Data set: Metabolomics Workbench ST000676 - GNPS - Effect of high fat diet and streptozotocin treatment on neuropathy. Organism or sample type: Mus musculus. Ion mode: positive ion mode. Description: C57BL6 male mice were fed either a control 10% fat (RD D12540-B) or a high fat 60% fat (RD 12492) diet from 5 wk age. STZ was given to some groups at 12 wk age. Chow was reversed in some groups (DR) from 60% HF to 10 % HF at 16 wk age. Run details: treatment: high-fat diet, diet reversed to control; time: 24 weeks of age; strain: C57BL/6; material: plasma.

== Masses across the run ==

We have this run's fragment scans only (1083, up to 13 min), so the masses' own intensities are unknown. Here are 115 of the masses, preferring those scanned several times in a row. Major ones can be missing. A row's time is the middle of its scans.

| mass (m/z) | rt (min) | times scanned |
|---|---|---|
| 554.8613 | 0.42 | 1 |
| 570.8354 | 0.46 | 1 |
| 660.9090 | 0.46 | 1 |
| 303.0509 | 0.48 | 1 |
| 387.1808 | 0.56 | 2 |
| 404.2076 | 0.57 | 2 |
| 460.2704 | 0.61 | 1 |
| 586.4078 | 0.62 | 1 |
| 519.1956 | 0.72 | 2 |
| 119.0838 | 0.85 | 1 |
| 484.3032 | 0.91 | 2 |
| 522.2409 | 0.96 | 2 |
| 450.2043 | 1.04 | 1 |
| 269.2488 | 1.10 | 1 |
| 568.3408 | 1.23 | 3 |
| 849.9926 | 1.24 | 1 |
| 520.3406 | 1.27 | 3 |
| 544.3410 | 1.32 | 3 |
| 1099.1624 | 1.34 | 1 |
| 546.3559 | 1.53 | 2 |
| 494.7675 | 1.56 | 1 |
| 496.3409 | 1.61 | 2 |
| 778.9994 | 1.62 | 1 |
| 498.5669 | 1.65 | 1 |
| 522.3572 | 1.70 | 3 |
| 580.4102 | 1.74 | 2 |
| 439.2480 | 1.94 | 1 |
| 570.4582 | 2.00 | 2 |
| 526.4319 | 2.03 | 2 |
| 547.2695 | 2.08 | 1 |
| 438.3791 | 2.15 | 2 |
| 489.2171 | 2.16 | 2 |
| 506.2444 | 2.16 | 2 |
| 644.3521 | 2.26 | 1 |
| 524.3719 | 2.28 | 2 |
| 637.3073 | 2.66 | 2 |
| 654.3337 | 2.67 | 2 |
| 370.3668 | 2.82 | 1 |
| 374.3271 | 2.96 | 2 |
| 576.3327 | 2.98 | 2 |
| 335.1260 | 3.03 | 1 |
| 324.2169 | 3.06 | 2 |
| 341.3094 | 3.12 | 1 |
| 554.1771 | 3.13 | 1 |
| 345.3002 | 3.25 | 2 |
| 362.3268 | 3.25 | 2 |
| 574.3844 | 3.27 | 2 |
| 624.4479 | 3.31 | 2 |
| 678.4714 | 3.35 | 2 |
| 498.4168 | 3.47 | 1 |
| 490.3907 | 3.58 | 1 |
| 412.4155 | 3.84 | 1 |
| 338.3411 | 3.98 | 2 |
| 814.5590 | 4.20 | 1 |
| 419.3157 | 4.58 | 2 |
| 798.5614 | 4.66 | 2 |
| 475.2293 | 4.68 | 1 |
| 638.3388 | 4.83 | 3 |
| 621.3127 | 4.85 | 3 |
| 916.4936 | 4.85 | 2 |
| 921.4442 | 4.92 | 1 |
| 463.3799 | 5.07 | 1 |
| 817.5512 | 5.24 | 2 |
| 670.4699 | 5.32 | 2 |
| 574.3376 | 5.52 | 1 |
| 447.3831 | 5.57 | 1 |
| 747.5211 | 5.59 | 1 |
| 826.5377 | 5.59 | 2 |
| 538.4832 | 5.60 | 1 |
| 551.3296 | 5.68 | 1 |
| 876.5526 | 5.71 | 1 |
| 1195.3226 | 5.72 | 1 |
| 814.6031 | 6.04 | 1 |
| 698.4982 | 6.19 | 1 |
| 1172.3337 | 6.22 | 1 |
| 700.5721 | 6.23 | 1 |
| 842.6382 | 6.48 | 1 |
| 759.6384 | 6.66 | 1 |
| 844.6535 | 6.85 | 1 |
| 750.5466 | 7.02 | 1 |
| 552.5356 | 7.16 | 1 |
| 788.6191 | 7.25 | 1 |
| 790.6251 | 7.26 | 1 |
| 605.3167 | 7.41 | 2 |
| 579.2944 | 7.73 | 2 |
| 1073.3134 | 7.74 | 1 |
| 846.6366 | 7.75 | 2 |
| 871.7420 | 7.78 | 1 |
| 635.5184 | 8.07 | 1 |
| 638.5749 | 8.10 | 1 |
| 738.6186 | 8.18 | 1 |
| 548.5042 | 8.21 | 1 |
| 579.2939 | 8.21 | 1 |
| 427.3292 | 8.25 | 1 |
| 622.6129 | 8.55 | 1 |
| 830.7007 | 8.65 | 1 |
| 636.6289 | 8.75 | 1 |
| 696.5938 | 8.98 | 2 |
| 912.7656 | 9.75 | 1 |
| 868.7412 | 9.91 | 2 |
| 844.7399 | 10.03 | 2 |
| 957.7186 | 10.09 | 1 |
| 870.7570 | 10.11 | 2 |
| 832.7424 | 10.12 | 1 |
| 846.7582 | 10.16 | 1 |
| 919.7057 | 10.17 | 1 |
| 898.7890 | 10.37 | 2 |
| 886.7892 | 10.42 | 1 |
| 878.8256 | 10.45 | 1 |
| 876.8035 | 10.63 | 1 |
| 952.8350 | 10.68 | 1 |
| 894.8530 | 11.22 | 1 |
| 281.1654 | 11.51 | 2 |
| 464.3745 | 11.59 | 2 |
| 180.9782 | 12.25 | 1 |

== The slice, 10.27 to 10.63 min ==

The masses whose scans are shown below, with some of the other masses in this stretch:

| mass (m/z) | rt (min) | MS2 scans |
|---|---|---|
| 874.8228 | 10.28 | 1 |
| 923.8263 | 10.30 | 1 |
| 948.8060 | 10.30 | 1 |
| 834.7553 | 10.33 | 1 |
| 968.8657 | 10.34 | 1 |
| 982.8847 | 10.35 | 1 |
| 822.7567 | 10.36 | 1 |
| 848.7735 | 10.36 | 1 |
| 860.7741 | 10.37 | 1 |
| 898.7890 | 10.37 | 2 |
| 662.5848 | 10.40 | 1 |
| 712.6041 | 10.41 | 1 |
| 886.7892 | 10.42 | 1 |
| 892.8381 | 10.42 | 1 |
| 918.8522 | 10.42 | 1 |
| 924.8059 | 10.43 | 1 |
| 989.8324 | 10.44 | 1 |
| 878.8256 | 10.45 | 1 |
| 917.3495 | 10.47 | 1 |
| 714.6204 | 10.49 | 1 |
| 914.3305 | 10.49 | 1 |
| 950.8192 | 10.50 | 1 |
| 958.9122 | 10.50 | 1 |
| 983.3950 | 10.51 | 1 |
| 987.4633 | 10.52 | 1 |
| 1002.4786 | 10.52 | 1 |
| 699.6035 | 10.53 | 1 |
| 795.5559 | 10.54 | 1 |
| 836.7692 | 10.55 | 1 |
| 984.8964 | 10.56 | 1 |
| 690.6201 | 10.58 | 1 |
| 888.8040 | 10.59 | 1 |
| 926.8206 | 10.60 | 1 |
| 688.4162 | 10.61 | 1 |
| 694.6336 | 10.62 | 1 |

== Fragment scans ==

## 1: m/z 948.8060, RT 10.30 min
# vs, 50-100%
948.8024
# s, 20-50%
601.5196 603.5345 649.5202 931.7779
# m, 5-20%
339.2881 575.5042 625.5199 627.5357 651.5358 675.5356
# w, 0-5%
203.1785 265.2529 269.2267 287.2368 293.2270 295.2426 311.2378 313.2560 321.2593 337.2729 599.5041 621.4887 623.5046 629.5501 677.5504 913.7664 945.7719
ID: triacylglycerol; TG 58:8; C61H102O6; [M+NH4]+. Sum composition; the individual chains are not resolved.
Annotated peaks:
  948.8024 C61H106NO6+ (precursor)
  931.7779 C61H103O6+ loss of NH3
  913.7664 C61H101O5+ loss of H2O + NH3
  677.5504 C45H73O4+
  675.5356 C45H71O4+
  651.5358 C43H71O4+
  649.5202 C43H69O4+
  629.5501 C41H73O4+
  627.5357 C41H71O4+
  625.5199 C41H69O4+
  623.5046 C41H67O4+
  603.5345 C39H71O4+
  601.5196 C39H69O4+
  575.5042 C37H67O4+
  339.2881 C21H39O3+
  337.2729 C21H37O3+
  311.2378 C22H31O+
  265.2529 C18H33O+

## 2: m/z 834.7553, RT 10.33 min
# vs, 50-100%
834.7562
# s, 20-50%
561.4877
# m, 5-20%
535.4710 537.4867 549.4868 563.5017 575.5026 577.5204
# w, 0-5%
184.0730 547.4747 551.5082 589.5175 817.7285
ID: [M+NH4]+ of TG 49:2, C52H96O6 (rule-based lipid annotation).
Annotated peaks:
  834.7562 C52H100NO6+ (precursor)
  817.7285 C52H97O6+ loss of NH3
  589.5175 C38H69O4+
  577.5204 C37H69O4+
  575.5026 C37H67O4+
  563.5017 C36H67O4+
  561.4877 C36H65O4+
  549.4868 C35H65O4+
  547.4747 C35H63O4+
  537.4867 C34H65O4+
  535.4710 C34H63O4+

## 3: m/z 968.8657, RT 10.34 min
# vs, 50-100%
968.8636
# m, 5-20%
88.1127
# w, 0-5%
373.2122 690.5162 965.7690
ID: Best ion formula, uncertain: C62H114NO6+. This scan alone may not settle the call. Confidence 0.72.

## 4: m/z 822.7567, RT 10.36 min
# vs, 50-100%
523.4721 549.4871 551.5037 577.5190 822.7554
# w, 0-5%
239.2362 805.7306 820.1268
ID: Level 3: TG 48:1 | C51H96O6 | [M+NH4]+.
Annotated peaks:
  822.7554 C51H100NO6+ (precursor)
  577.5190 C37H69O4+
  551.5037 C35H67O4+
  549.4871 C35H65O4+
  523.4721 C33H63O4+

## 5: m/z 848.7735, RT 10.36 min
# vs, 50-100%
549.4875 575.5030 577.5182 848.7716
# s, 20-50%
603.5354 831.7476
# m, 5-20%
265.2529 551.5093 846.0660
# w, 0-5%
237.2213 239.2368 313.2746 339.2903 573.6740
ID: Lipid: TG 50:2 (C53H98O6, [M+NH4]+). Sum composition; the individual chains are not resolved.
Annotated peaks:
  848.7716 C53H102NO6+ (precursor)
  831.7476 C53H99O6+ loss of NH3
  603.5354 C39H71O4+
  577.5182 C37H69O4+
  575.5030 C37H67O4+
  549.4875 C35H65O4+
  265.2529 C18H33O+
  237.2213 C16H29O+

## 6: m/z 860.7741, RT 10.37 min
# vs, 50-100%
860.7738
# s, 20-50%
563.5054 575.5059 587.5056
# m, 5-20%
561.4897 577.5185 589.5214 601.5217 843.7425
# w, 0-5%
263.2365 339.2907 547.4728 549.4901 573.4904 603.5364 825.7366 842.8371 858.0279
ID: Lipid: TG 51:3 (C54H98O6, [M+NH4]+).
Annotated peaks:
  860.7738 C54H102NO6+ (precursor)
  843.7425 C54H99O6+ loss of NH3
  603.5364 C39H71O4+
  601.5217 C39H69O4+
  589.5214 C38H69O4+
  587.5056 C38H67O4+
  577.5185 C37H69O4+
  575.5059 C37H67O4+
  573.4904 C37H65O4+
  563.5054 C36H67O4+
  561.4897 C36H65O4+
  549.4901 C35H65O4+

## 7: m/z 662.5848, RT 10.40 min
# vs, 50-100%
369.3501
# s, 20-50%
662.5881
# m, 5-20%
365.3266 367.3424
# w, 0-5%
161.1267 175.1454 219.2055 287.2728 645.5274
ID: Lipid: CE 18:4 (C45H72O2, [M+NH4]+). The chain is known only by its carbons and double bonds.
Annotated peaks:
  662.5881 C45H76NO2+ (precursor)
  369.3501 C27H45+
  287.2728 C21H35+

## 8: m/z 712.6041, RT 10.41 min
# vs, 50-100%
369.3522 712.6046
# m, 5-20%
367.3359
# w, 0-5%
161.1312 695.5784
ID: Best ion formula, uncertain: C49H78NO2+. Confidence 0.62.
Annotated peaks:
  712.6046 C49H78NO2+ (precursor)
  369.3522 C27H45+
  367.3359 C27H43+

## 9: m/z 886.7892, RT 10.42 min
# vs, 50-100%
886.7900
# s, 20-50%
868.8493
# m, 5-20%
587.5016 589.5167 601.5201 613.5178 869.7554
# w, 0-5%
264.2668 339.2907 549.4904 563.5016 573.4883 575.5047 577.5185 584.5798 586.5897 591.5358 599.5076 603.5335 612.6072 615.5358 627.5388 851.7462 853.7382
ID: Lipid: TG 53:4 (C56H100O6, [M+NH4]+).
Annotated peaks:
  886.7900 C56H104NO6+ (precursor)
  869.7554 C56H101O6+ loss of NH3
  851.7462 C56H99O5+ loss of H2O + NH3
  627.5388 C41H71O4+
  615.5358 C40H71O4+
  613.5178 C40H69O4+
  612.6072 C42H78NO+
  603.5335 C39H71O4+
  601.5201 C39H69O4+
  599.5076 C39H67O4+
  591.5358 C38H71O4+
  589.5167 C38H69O4+
  587.5016 C38H67O4+
  586.5897 C40H76NO+
  577.5185 C37H69O4+
  575.5047 C37H67O4+
  573.4883 C37H65O4+
  563.5016 C36H67O4+
  264.2668 C18H34N+

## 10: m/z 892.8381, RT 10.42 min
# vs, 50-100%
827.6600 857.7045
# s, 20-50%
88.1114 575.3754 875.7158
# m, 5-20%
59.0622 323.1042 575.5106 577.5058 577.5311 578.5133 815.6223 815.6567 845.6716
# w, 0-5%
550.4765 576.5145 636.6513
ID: Best ion formula, uncertain: C56H110NO6+. This scan alone may not settle the call.

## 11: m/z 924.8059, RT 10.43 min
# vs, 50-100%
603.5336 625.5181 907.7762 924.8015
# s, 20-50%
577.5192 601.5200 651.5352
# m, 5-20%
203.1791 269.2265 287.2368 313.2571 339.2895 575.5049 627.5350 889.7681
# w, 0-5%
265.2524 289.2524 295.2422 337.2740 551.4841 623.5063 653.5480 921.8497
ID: [M+NH4]+ of TG 56:6, C59H102O6 (rule-based lipid annotation).
Annotated peaks:
  924.8015 C59H106NO6+ (precursor)
  907.7762 C59H103O6+ loss of NH3
  889.7681 C59H101O5+ loss of H2O + NH3
  651.5352 C43H71O4+
  627.5350 C41H71O4+
  625.5181 C41H69O4+
  603.5336 C39H71O4+
  601.5200 C39H69O4+
  577.5192 C37H69O4+
  575.5049 C37H67O4+
  339.2895 C21H39O3+
  287.2368 C20H31O+
  269.2265 C20H29+
  265.2524 C18H33O+
  203.1791 C15H23+

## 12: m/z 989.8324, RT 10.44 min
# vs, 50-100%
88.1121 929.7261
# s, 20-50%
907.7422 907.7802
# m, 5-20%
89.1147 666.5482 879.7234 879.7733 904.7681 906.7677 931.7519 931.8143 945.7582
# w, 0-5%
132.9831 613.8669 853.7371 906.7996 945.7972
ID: Best ion formula, uncertain: C63H109N2O6+. Another ion of the same compound would help confirm this. Confidence 0.71.
Annotated peaks:
  931.8143 C62H107O5+ loss of CH2N2O
  931.7519 C59H99N2O6+ loss of C4H10
  907.7422 C61H97NO4+•
  906.7677 C62H100NO3+
  879.7733 C60H99N2O2+
  666.5482 C43H72NO4+
  88.1121 C5H14N+

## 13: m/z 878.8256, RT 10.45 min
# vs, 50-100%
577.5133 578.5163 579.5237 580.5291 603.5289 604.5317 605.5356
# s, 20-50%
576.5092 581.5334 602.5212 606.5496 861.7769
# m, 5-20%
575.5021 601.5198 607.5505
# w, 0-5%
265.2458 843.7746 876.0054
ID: No confident formula. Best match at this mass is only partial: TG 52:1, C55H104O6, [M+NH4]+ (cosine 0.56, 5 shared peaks).

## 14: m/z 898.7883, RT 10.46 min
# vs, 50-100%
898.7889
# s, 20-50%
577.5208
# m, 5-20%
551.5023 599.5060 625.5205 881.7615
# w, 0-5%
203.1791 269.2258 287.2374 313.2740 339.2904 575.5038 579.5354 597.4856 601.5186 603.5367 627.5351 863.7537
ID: triacylglycerol; TG 54:5; C57H100O6; [M+NH4]+.
Annotated peaks:
  898.7889 C57H104NO6+ (precursor)
  881.7615 C57H101O6+ loss of NH3
  625.5205 C41H69O4+
  601.5186 C39H69O4+
  599.5060 C39H67O4+
  577.5208 C37H69O4+
  575.5038 C37H67O4+
  551.5023 C35H67O4+
  339.2904 C21H39O3+
  313.2740 C19H37O3+
  287.2374 C20H31O+
  269.2258 C20H29+

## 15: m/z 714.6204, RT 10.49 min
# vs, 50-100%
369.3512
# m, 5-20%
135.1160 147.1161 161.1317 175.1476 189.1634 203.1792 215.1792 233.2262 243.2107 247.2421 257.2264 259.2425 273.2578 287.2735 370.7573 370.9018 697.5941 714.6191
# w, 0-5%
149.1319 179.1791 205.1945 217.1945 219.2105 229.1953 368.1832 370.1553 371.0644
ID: Fragments are those of a cholesteryl ester. Mass fits CE 22:6, C49H76O2, as [M+NH4]+. Double-bond position and branching are not determined.
Annotated peaks:
  714.6191 C49H80NO2+ (precursor)
  697.5941 C49H77O2+ loss of NH3
  369.3512 C27H45+
  287.2735 C21H35+
  273.2578 C20H33+
  259.2425 C19H31+
  257.2264 C19H29+
  247.2421 C18H31+
  243.2107 C18H27+
  233.2262 C17H29+
  229.1953 C17H25+
  219.2105 C16H27+
  215.1792 C16H23+
  203.1792 C15H23+
  189.1634 C14H21+
  175.1476 C13H19+
  161.1317 C12H17+
  149.1319 C11H17+
  147.1161 C11H15+
  135.1160 C10H15+

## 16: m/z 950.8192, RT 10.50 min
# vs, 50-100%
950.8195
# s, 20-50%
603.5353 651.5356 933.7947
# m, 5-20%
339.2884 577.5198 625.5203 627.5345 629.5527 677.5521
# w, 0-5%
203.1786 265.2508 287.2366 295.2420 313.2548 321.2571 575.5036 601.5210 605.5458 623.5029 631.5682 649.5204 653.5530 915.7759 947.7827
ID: [M+NH4]+ of TG 58:7, C61H104O6 (rule-based lipid annotation).
Annotated peaks:
  950.8195 C61H108NO6+ (precursor)
  933.7947 C61H105O6+ loss of NH3
  915.7759 C61H103O5+ loss of H2O + NH3
  677.5521 C45H73O4+
  653.5530 C43H73O4+
  651.5356 C43H71O4+
  631.5682 C41H75O4+
  629.5527 C41H73O4+
  627.5345 C41H71O4+
  625.5203 C41H69O4+
  623.5029 C41H67O4+
  603.5353 C39H71O4+
  577.5198 C37H69O4+
  575.5036 C37H67O4+
  339.2884 C21H39O3+
  313.2548 C22H33O+
  295.2420 C22H31+

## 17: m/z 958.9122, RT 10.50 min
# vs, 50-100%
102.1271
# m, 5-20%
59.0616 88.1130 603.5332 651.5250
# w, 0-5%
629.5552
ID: By mass alone: 102.1271 C6H16N+, 88.1130 C5H14N+. No confident formula. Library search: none.

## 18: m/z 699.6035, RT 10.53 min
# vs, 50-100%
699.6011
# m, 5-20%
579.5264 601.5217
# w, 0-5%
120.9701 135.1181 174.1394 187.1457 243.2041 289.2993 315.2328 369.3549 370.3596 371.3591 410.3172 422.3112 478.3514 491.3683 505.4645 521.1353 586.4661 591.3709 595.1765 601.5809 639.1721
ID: Reads as inorganic or metal-containing ion. Confidence 0.80.

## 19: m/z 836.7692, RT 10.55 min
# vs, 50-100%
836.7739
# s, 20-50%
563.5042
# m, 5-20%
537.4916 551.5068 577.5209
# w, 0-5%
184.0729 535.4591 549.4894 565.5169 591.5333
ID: triacylglycerol; TG 49:1; C52H98O6; [M+NH4]+.
Annotated peaks:
  836.7739 C52H102NO6+ (precursor)
  591.5333 C38H71O4+
  577.5209 C37H69O4+
  565.5169 C36H69O4+
  563.5042 C36H67O4+
  551.5068 C35H67O4+
  549.4894 C35H65O4+
  537.4916 C34H65O4+

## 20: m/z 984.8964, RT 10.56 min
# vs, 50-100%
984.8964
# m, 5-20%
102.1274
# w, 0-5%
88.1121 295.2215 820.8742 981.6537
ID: Best ion formula, uncertain: C63H118NO6+. This scan alone may not settle the call. Confidence 0.77.

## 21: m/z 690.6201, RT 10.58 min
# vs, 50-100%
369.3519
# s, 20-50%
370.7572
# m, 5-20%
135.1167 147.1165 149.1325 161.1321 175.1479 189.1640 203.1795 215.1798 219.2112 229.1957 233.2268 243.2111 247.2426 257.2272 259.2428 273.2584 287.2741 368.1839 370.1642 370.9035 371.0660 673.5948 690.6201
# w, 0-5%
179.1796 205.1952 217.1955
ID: CE 20:4, C47H76O2, [M+NH4]+; cholesteryl ester by its class-specific fragments. The chain is known only by its carbons and double bonds.
Annotated peaks:
  690.6201 C47H80NO2+ (precursor)
  673.5948 C47H77O2+ loss of NH3
  369.3519 C27H45+
  287.2741 C21H35+
  273.2584 C20H33+
  259.2428 C19H31+
  257.2272 C19H29+
  247.2426 C18H31+
  243.2111 C18H27+
  233.2268 C17H29+
  229.1957 C17H25+
  219.2112 C16H27+
  217.1955 C16H25+
  215.1798 C16H23+
  203.1795 C15H23+
  189.1640 C14H21+
  175.1479 C13H19+
  161.1321 C12H17+
  149.1325 C11H17+
  147.1165 C11H15+
  135.1167 C10H15+

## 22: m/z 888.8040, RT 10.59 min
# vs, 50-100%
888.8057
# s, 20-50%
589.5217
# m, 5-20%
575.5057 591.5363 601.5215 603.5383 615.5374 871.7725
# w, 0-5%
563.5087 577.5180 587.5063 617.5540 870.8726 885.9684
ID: Level 3: TG 53:3 | C56H102O6 | [M+NH4]+.
Annotated peaks:
  888.8057 C56H106NO6+ (precursor)
  871.7725 C56H103O6+ loss of NH3
  617.5540 C40H73O4+
  615.5374 C40H71O4+
  603.5383 C39H71O4+
  601.5215 C39H69O4+
  591.5363 C38H71O4+
  589.5217 C38H69O4+
  577.5180 C37H69O4+
  575.5057 C37H67O4+

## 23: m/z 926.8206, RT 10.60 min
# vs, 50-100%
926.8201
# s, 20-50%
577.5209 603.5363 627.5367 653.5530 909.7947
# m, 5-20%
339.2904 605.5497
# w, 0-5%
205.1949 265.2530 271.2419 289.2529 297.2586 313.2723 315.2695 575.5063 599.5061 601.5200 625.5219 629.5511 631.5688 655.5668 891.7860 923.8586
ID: Level 3: TG 56:5 | C59H104O6 | [M+NH4]+. Only the total of carbons and double bonds is known.
Annotated peaks:
  926.8201 C59H108NO6+ (precursor)
  909.7947 C59H105O6+ loss of NH3
  891.7860 C59H103O5+ loss of H2O + NH3
  653.5530 C43H73O4+
  629.5511 C41H73O4+
  627.5367 C41H71O4+
  625.5219 C41H69O4+
  605.5497 C39H73O4+
  603.5363 C39H71O4+
  601.5200 C39H69O4+
  577.5209 C37H69O4+
  575.5063 C37H67O4+
  339.2904 C21H39O3+
  315.2695 C22H35O+
  289.2529 C20H33O+
  271.2419 C20H31+

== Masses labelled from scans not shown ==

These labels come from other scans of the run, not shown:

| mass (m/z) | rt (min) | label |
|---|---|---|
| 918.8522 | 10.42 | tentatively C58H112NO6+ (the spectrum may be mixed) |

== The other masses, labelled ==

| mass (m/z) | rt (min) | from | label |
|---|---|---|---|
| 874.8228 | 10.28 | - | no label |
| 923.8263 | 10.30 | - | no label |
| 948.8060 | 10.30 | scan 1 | TG 58:8, C61H102O6 [M+NH4]+ |
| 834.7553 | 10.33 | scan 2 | TG 49:2, C52H96O6 [M+NH4]+ |
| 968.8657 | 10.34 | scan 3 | tentatively C62H114NO6+ |
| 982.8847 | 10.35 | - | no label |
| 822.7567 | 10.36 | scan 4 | TG 48:1, C51H96O6 [M+NH4]+ |
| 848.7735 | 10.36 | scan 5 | TG 50:2, C53H98O6 [M+NH4]+ |
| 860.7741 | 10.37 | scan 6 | TG 51:3, C54H98O6 [M+NH4]+ |
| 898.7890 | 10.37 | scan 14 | TG 54:5, C57H100O6 [M+NH4]+ |
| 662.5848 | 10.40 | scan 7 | CE 18:4, C45H72O2 [M+NH4]+ |
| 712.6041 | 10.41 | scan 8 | tentatively C49H78NO2+ |
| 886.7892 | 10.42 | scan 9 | TG 53:4, C56H100O6 [M+NH4]+ |
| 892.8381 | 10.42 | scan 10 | tentatively C56H110NO6+ |
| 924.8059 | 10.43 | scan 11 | TG 56:6, C59H102O6 [M+NH4]+ |
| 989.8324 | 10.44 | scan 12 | tentatively C63H109N2O6+ |
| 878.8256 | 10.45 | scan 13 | no label |
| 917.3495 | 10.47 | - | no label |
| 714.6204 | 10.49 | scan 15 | CE 22:6, C49H76O2 [M+NH4]+ |
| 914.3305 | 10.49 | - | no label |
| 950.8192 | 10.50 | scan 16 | TG 58:7, C61H104O6 [M+NH4]+ |
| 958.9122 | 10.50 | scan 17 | no label |
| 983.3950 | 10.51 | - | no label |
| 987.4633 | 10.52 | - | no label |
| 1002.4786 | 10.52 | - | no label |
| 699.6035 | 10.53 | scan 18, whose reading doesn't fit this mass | no label |
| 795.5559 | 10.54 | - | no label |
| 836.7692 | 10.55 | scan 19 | TG 49:1, C52H98O6 [M+NH4]+ |
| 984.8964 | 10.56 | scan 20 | tentatively C63H118NO6+ |
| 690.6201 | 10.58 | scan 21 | CE 20:4, C47H76O2 [M+NH4]+ |
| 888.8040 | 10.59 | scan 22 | TG 53:3, C56H102O6 [M+NH4]+ |
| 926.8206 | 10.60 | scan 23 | TG 56:5, C59H104O6 [M+NH4]+ |
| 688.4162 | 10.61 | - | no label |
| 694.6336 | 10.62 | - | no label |